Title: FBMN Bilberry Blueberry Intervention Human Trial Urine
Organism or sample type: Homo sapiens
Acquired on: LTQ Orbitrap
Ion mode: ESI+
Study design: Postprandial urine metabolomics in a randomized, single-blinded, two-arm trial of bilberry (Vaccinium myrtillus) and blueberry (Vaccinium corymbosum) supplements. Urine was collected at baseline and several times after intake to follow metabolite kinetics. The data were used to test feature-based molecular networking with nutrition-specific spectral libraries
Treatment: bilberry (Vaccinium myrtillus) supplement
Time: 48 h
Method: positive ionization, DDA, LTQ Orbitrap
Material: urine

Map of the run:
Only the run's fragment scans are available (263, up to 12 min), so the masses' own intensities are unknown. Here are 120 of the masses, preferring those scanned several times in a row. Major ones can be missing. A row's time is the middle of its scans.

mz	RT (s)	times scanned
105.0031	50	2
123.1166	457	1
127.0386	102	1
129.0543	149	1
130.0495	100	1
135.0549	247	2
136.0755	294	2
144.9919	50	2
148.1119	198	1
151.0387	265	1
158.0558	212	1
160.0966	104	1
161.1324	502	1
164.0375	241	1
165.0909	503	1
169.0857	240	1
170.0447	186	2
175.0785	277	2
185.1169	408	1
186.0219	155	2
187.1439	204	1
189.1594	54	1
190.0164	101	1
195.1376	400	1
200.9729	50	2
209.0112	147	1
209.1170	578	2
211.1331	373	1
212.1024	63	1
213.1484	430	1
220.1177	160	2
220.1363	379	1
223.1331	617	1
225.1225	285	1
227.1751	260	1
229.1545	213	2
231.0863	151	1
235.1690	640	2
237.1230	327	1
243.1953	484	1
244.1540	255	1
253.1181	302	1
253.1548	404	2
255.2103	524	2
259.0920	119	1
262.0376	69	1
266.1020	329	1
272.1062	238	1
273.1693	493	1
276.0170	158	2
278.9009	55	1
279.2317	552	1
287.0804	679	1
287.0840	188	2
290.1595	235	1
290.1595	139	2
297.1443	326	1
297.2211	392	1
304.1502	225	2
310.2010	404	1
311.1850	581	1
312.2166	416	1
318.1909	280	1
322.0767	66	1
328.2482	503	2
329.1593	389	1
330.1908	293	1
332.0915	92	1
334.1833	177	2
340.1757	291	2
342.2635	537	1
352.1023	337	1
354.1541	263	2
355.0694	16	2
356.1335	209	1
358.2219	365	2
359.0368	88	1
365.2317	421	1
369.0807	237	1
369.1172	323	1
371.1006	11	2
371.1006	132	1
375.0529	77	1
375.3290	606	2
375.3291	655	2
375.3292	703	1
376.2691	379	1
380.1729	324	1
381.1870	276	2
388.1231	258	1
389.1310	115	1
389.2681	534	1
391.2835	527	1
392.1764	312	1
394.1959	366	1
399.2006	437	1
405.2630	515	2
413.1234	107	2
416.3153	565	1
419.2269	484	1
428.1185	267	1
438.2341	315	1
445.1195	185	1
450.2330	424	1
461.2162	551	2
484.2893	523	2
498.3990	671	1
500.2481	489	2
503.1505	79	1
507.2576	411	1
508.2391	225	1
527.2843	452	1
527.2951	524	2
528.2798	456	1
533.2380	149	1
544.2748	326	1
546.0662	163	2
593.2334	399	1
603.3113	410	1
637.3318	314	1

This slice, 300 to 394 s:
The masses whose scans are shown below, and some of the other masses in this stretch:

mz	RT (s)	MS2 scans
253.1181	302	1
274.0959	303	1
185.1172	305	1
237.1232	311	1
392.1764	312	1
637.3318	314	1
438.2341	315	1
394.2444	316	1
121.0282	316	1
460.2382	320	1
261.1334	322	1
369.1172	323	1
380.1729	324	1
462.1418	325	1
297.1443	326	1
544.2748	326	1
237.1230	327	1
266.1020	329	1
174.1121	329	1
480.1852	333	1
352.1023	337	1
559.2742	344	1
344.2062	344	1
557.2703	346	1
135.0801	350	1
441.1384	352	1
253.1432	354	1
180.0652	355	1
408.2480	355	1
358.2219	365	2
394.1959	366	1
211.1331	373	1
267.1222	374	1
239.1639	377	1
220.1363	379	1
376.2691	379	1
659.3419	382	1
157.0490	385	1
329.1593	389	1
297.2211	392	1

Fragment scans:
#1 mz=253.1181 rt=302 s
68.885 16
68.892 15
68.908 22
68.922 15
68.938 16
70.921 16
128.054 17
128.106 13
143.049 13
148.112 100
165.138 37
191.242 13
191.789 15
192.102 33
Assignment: Likely formula C12H16N2O4 ([M+H]+, ion C12H17N2O4+). (p = 0.76).
Peaks:
m/z 192.102 C11H14NO2+ loss of CH3NO2
m/z 165.138 C10H17N2+ loss of C2O4
m/z 148.112 C10H14N+
m/z 143.049 C10H7O+
m/z 128.106 C7H14NO+

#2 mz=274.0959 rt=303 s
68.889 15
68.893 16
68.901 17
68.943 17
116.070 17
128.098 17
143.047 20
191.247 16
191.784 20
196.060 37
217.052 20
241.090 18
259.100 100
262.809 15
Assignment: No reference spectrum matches. Formula: undetermined.

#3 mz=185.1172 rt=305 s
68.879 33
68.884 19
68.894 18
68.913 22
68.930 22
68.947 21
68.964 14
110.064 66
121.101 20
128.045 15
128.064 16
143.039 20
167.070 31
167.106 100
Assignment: Ion formula C10H17O3+; adduct and structure open. Much of the strong signal is not assigned to this ion.

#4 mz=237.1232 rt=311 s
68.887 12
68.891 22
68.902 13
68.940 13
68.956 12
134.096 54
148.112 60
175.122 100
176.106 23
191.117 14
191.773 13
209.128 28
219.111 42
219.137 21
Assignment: Ion formula C12H17N2O3+; adduct and structure open. (p = 1.00).
Peaks:
m/z 209.128 C11H17N2O2+ loss of CO
m/z 191.117 C11H15N2O+ loss of CH2O2
m/z 176.106 C11H14NO+ loss of CH3NO2
m/z 175.122 C11H15N2+ loss of CH2O3
m/z 148.112 C10H14N+ loss of C2H3NO3
m/z 134.096 C9H12N+

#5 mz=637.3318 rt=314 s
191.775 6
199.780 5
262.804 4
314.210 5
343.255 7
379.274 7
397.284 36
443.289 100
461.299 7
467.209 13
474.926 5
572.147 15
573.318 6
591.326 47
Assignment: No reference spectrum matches. Candidate ion formulas, none certain: C32H49N2O11+ 0.70. If C32H49N2O11+: assigned ions: 591.326 C31H47N2O9+, 573.318 C31H45N2O8+, 461.299 C26H41N2O5+, 443.289 C26H39N2O4+, 397.284 C25H37N2O2+, 379.274 C25H35N2O+, 314.210 C20H28NO2+. Losses from the precursor: CH2O2 to 591.326.

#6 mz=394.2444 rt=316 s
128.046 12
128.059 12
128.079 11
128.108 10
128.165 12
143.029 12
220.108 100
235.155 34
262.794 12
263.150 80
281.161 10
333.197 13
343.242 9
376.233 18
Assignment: Likely formula C19H31N5O4 ([M+H]+, ion C19H32N5O4+). (p = 0.81).
Peaks:
m/z 376.233 C19H30N5O3+ loss of H2O
m/z 281.161 C13H21N4O3+
m/z 263.150 C13H19N4O2+
m/z 235.155 C12H19N4O+
m/z 220.108 C11H14N3O2+

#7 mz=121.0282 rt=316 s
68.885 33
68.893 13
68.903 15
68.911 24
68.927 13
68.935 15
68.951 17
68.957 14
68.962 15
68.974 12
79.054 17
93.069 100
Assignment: Ion formula C7H5O2+; adduct and structure open. This scan alone may not settle the call. Much of the strong signal is not assigned to this ion.

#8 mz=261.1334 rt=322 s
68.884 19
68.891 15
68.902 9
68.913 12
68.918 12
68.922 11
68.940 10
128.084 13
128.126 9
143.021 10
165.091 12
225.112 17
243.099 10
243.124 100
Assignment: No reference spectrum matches. Candidate ion formulas, none certain: C13H17N4O2+ 0.20. Losses from the precursor: 2 H2O to 225.112.

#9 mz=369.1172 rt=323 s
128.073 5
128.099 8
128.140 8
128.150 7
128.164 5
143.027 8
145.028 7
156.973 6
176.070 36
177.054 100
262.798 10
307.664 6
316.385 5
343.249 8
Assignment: [M+H]+ of C17H20O9; best candidate, uncertain: 3-O-Feruloylquinic acid, COc1cc(C=CC(=O)OC2CC(O)(C(=O)O)CC(O)C2O)ccc1O. (p = 0.56).
Structure candidates for C17H20O9 [M+H]+, most likely first:
3-O-Feruloylquinic acid, COc1cc(C=CC(=O)OC2CC(O)(C(=O)O)CC(O)C2O)ccc1O 56%
other 44%
Peaks:
m/z 177.054 C10H9O3+
m/z 145.028 C9H5O2+

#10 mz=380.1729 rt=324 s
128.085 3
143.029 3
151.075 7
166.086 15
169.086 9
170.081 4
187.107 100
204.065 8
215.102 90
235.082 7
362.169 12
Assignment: C17H23FN5O4+ fits the precursor's mass; [M+H]+ of C17H22FN5O4. Structure not assigned.
Peaks:
m/z 215.102 C9H15N2O4+
m/z 204.065 C11H10NO3+
m/z 187.107 C8H15N2O3+
m/z 166.086 C9H12NO2+

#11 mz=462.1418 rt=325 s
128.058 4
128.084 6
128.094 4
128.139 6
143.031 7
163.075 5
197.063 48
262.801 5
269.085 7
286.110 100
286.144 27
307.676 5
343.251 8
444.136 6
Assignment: Tentative composition C19H28NO10S+. This scan alone may not settle the call. (p = 0.78).
Peaks:
m/z 286.144 C17H20NO3+
m/z 286.110 C13H20NO4S+
m/z 197.063 C10H13O2S+
m/z 163.075 C10H11O2+

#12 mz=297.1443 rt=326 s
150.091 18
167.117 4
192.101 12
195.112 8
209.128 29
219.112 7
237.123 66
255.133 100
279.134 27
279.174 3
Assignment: Likely formula C14H20N2O5 ([M+H]+, ion C14H21N2O5+). (p = 0.97).
Peaks:
m/z 279.134 C14H19N2O4+ loss of H2O
m/z 255.133 C12H19N2O4+ loss of C2H2O
m/z 237.123 C12H17N2O3+ loss of C2H4O2
m/z 219.112 C12H15N2O2+ loss of C2H6O3
m/z 209.128 C11H17N2O2+ loss of C3H4O3
m/z 195.112 C10H15N2O2+
m/z 192.101 C11H14NO2+
m/z 167.117 C9H15N2O+
m/z 150.091 C9H12NO+

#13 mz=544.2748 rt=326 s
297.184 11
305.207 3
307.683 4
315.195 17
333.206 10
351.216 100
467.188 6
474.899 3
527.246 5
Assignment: Likely formula C26H38O11 ([M+NH4]+, ion C26H42NO11+). (p = 0.83).
Peaks:
m/z 527.246 C26H39O11+ loss of NH3
m/z 351.216 C20H31O5+
m/z 333.206 C20H29O4+
m/z 315.195 C20H27O3+
m/z 297.184 C20H25O2+

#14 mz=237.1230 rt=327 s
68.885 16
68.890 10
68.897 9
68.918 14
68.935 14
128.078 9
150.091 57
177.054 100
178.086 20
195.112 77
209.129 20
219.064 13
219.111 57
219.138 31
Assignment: Ion formula C12H17N2O3+; adduct and structure open. (p = 0.93).
Peaks:
m/z 209.129 C11H17N2O2+ loss of CO
m/z 195.112 C10H15N2O2+ loss of C2H2O
m/z 178.086 C10H12NO2+ loss of C2H5NO
m/z 177.054 C10H9O3+ loss of C2H8N2
m/z 150.091 C9H12NO+ loss of C3H5NO2

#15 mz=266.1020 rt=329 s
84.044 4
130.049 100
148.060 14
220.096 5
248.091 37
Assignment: [M+H]+ of C13H15NO5; best candidate, uncertain: N-Phenylacetylglutamic acid, O=C(O)CCC(NC(=O)Cc1ccccc1)C(=O)O. (p = 0.51).
Structure candidates for C13H15NO5 [M+H]+, most likely first:
N-Phenylacetylglutamic acid, O=C(O)CCC(NC(=O)Cc1ccccc1)C(=O)O 51%
other 49%
Peaks:
m/z 248.091 C13H14NO4+ loss of H2O
m/z 220.096 C12H14NO3+ loss of CH2O2
m/z 148.060 C5H10NO4+
m/z 130.049 C5H8NO3+
m/z 84.044 C4H6NO+

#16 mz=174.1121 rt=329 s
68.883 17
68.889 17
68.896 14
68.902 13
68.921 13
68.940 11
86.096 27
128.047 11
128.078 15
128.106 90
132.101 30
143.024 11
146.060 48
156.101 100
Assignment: Likely formula C8H15NO3 ([M+H]+, ion C8H16NO3+). (p = 0.87).
Structure candidates for C8H15NO3 [M+H]+, most likely first:
N-Acetyl-allo-isoleucine, CCC(C)C(NC(C)=O)C(=O)O 9%
N-acetyl-l-leucine, CC(=O)NC(CC(C)C)C(=O)O 3%
other 88%
Peaks:
m/z 156.101 C8H14NO2+ loss of H2O
m/z 132.101 C6H14NO2+ loss of C2H2O
m/z 128.106 C7H14NO+ loss of CH2O2
m/z 86.096 C5H12N+ loss of C3H4O3

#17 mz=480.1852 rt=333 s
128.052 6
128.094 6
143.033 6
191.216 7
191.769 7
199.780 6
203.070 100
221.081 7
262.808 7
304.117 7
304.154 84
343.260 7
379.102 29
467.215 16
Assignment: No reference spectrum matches. Formula: undetermined. Losses from the precursor: C6H8O6 to 304.154.

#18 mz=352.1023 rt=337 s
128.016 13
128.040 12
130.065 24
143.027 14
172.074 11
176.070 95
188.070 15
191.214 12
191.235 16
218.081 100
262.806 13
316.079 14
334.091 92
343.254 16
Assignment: Tentative composition C16H18NO8+. This scan alone may not settle the call. (p = 0.85).
Peaks:
m/z 334.091 C16H16NO7+ loss of H2O
m/z 218.081 C12H12NO3+
m/z 188.070 C11H10NO2+
m/z 176.070 C10H10NO2+
m/z 130.065 C9H8N+

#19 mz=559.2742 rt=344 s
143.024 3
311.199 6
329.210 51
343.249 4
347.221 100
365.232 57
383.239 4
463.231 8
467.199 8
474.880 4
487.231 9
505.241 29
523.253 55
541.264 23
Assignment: Ion formula C27H43O12+; adduct and structure open. (p = 0.99).
Peaks:
m/z 541.264 C27H41O11+ loss of H2O
m/z 523.253 C27H39O10+ loss of 2 H2O
m/z 505.241 C27H37O9+ loss of 3 H2O
m/z 487.231 C27H35O8+
m/z 463.231 C25H35O8+
m/z 365.232 C21H33O5+
m/z 347.221 C21H31O4+
m/z 329.210 C21H29O3+

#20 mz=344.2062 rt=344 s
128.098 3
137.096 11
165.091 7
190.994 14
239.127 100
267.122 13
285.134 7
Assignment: Tentative composition C17H30NO6+. (p = 0.81).
Peaks:
m/z 267.122 C14H19O5+
m/z 239.127 C13H19O4+
m/z 165.091 C10H13O2+
m/z 137.096 C9H13O+

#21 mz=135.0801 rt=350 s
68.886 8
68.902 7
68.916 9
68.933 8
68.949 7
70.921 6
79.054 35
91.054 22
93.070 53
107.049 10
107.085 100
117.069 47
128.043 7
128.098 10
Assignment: Ion formula C9H11O+; adduct and structure open. (p = 1.00).
Structure candidates for C9H10O [M+H]+, most likely first:
Indanol, OC1CCc2ccccc21 9%
2-Phenylpropanal, CC(C=O)c1ccccc1 8%
other 83%
Peaks:
m/z 117.069 C9H9+ loss of H2O
m/z 107.085 C8H11+ loss of CO
m/z 107.049 C7H7O+ loss of C2H4
m/z 93.070 C7H9+ loss of C2H2O
m/z 91.054 C7H7+ loss of C2H4O
m/z 79.054 C6H7+ loss of C3H4O

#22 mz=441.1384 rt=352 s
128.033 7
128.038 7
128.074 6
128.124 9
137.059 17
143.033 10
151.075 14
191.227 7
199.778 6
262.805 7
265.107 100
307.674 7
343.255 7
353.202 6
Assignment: Tentative composition C20H25O11+. (p = 0.80).
Peaks:
m/z 265.107 C14H17O5+
m/z 151.075 C9H11O2+
m/z 137.059 C8H9O2+

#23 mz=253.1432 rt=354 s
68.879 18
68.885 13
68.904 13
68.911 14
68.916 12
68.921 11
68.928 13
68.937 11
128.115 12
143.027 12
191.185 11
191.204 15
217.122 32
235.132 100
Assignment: Ion formula C14H21O4+; adduct and structure open. Much of the strong signal is not assigned to this ion.

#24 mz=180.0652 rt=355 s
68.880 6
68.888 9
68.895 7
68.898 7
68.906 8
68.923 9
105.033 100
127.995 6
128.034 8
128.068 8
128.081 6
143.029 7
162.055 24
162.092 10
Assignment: Likely formula C9H9NO3 ([M+H]+, ion C9H10NO3+). (p = 0.97).
Structure candidates for C9H9NO3 [M+H]+, most likely first:
Hippuric acid, O=C(O)CNC(=O)c1ccccc1 32%
other 68%
Peaks:
m/z 162.055 C9H8NO2+ loss of H2O
m/z 128.034 C5H6NO3+ loss of C4H4
m/z 105.033 C7H5O+ loss of C2H5NO2

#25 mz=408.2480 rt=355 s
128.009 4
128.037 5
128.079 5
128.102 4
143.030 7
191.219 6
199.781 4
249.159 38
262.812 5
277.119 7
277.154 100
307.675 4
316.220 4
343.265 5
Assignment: Likely formula C21H33N3O5 ([M+H]+, ion C21H34N3O5+). This scan alone may not settle the call. (p = 0.74).
Structure candidates for C21H33N3O5 [M+H]+, most likely first:
Neurotensin 11-13, CCC(C)C(NC(=O)C(N)Cc1ccc(O)cc1)C(=O)NC(CC(C)C)C(=O)O 9%
Tyr-Leu-Leu, CC(C)CC(NC(=O)C(CC(C)C)NC(=O)C(N)Cc1ccc(O)cc1)C(=O)O 6%
Leu-Tyr-Leu, CC(C)CC(N)C(=O)NC(Cc1ccc(O)cc1)C(=O)NC(CC(C)C)C(=O)O 5%
CCC(C)C(NC(=O)C(NC(=O)C(O)C(N)Cc1ccccc1)C(C)C)C(=O)O 3%
other 77%
Peaks:
m/z 277.154 C15H21N2O3+
m/z 249.159 C14H21N2O2+

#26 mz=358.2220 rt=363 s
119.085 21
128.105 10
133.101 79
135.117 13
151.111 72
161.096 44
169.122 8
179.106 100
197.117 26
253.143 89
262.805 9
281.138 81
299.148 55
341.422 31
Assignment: Ion formula C18H32NO6+; adduct and structure open. (p = 0.99).
Peaks:
m/z 299.148 C15H23O6+ loss of C3H9N
m/z 281.138 C15H21O5+
m/z 253.143 C14H21O4+
m/z 197.117 C11H17O3+
m/z 179.106 C11H15O2+
m/z 169.122 C10H17O2+
m/z 161.096 C11H13O+
m/z 151.111 C10H15O+
m/z 135.117 C10H15+
m/z 133.101 C10H13+
m/z 119.085 C9H11+

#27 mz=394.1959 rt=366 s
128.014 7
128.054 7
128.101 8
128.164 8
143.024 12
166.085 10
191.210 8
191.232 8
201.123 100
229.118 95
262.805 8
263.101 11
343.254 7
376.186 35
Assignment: Tentatively Glu-Val-Phe, CC(C)C(NC(=O)C(N)CCC(=O)O)C(=O)NC(Cc1ccccc1)C(=O)O or a related isomer (C19H27N3O6, [M+H]+). (p = 0.57).
Structure candidates for C19H27N3O6 [M+H]+, most likely first:
Glu-Val-Phe, CC(C)C(NC(=O)C(N)CCC(=O)O)C(=O)NC(Cc1ccccc1)C(=O)O 8%
Asp-Leu-Phe, CC(C)CC(NC(=O)C(N)CC(=O)O)C(=O)NC(Cc1ccccc1)C(=O)O 5%
Asp-Ile-Phe, CCC(C)C(NC(=O)C(N)CC(=O)O)C(=O)NC(Cc1ccccc1)C(=O)O 5%
other 82%
Peaks:
m/z 376.186 C19H26N3O5+ loss of H2O
m/z 229.118 C10H17N2O4+
m/z 201.123 C9H17N2O3+
m/z 166.085 C9H12NO2+

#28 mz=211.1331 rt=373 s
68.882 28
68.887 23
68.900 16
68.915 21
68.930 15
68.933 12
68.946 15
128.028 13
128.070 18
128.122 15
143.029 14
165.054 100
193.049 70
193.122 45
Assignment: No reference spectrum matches. Formula: undetermined. Losses from the precursor: H2O to 193.122.

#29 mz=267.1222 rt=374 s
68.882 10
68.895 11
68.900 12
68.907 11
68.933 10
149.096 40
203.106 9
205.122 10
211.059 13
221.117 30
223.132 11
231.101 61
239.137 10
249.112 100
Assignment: Likely formula C14H18O5 ([M+H]+, ion C14H19O5+). This scan alone may not settle the call. (p = 0.70).
Peaks:
m/z 249.112 C14H17O4+ loss of H2O
m/z 231.101 C14H15O3+ loss of 2 H2O
m/z 223.132 C13H19O3+ loss of CO2
m/z 221.117 C13H17O3+ loss of CH2O2
m/z 211.059 C10H11O5+ loss of C4H8
m/z 205.122 C13H17O2+ loss of CH2O3
m/z 203.106 C13H15O2+ loss of CH2O2 + H2O
m/z 149.096 C10H13O+

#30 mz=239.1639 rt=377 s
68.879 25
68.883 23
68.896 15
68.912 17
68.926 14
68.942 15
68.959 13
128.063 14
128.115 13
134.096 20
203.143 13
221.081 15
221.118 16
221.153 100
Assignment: Ion formula C14H23O3+; adduct and structure open. Much of the strong signal is not assigned to this ion.

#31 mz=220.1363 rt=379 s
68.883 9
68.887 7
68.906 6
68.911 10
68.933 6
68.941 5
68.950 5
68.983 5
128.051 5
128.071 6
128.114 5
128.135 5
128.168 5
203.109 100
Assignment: Tentative composition C10H22NO2S+. (p = 0.57).
Peaks:
m/z 203.109 C10H19O2S+ loss of NH3
m/z 128.071 C6H10NO2+

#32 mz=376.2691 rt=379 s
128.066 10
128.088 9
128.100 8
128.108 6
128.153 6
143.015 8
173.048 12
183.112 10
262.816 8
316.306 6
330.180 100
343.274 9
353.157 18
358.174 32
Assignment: Tentative composition C19H38NO6+. This scan alone may not settle the call. Much of the strong signal is not assigned to this ion.

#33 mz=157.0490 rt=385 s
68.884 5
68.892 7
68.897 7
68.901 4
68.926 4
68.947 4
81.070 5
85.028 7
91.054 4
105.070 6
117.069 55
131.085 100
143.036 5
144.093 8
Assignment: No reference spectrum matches. Formula: undetermined.

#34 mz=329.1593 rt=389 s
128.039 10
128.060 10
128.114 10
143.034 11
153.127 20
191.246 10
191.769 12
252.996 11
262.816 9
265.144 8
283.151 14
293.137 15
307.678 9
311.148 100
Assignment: Ion formula C16H25O7+; adduct and structure open. (p = 0.96).
Peaks:
m/z 311.148 C16H23O6+ loss of H2O
m/z 293.137 C16H21O5+ loss of 2 H2O
m/z 153.127 C10H17O+

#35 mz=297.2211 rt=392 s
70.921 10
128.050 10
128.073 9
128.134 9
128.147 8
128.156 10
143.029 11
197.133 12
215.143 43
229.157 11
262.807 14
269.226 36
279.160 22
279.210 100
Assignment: Likely formula C21H28O ([M+H]+, ion C21H29O+). (p = 0.73).
Peaks:
m/z 279.210 C21H27+ loss of H2O
m/z 269.226 C20H29+ loss of CO
m/z 215.143 C15H19O+ loss of C6H10
m/z 197.133 C15H17+

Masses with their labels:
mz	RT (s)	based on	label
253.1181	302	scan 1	probably C12H16N2O4 [M+H]+
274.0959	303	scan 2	no label
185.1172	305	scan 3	probably C10H17O3+ (the spectrum may be mixed)
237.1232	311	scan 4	C12H17N2O3+
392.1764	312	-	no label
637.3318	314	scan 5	no label
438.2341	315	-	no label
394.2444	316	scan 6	probably C19H31N5O4 [M+H]+
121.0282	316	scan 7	probably C7H5O2+ (the spectrum may be mixed)
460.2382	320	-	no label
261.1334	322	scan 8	no label
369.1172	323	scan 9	tentatively 3-O-Feruloylquinic acid, C17H20O9 [M+H]+
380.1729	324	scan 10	probably C17H22FN5O4 [M+H]+
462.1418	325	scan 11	tentatively C19H28NO10S+
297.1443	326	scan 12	probably C14H20N2O5 [M+H]+
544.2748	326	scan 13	probably C26H38O11 [M+NH4]+
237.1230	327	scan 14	C12H17N2O3+
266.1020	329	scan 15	tentatively N-Phenylacetylglutamic acid, C13H15NO5 [M+H]+
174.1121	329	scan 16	probably C8H15NO3 [M+H]+
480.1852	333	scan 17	no label
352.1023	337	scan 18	tentatively C16H18NO8+
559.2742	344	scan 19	C27H43O12+
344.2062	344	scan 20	tentatively C17H30NO6+
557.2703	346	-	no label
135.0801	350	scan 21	C9H11O+
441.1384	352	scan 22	tentatively C20H25O11+
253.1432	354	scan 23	probably C14H21O4+ (the spectrum may be mixed)
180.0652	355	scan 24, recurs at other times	probably C9H9NO3 [M+H]+ (perhaps background, or a peak's tail)
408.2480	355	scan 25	probably C21H33N3O5 [M+H]+
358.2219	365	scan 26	C18H32NO6+
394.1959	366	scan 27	tentatively Glu-Val-Phe or an isomer, C19H27N3O6 [M+H]+
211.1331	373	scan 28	no label
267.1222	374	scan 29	probably C14H18O5 [M+H]+
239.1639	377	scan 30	probably C14H23O3+ (the spectrum may be mixed)
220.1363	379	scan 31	tentatively C10H22NO2S+
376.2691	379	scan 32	tentatively C19H38NO6+ (the spectrum may be mixed)
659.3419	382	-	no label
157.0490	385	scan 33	no label
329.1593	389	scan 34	C16H25O7+
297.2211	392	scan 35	probably C21H28O [M+H]+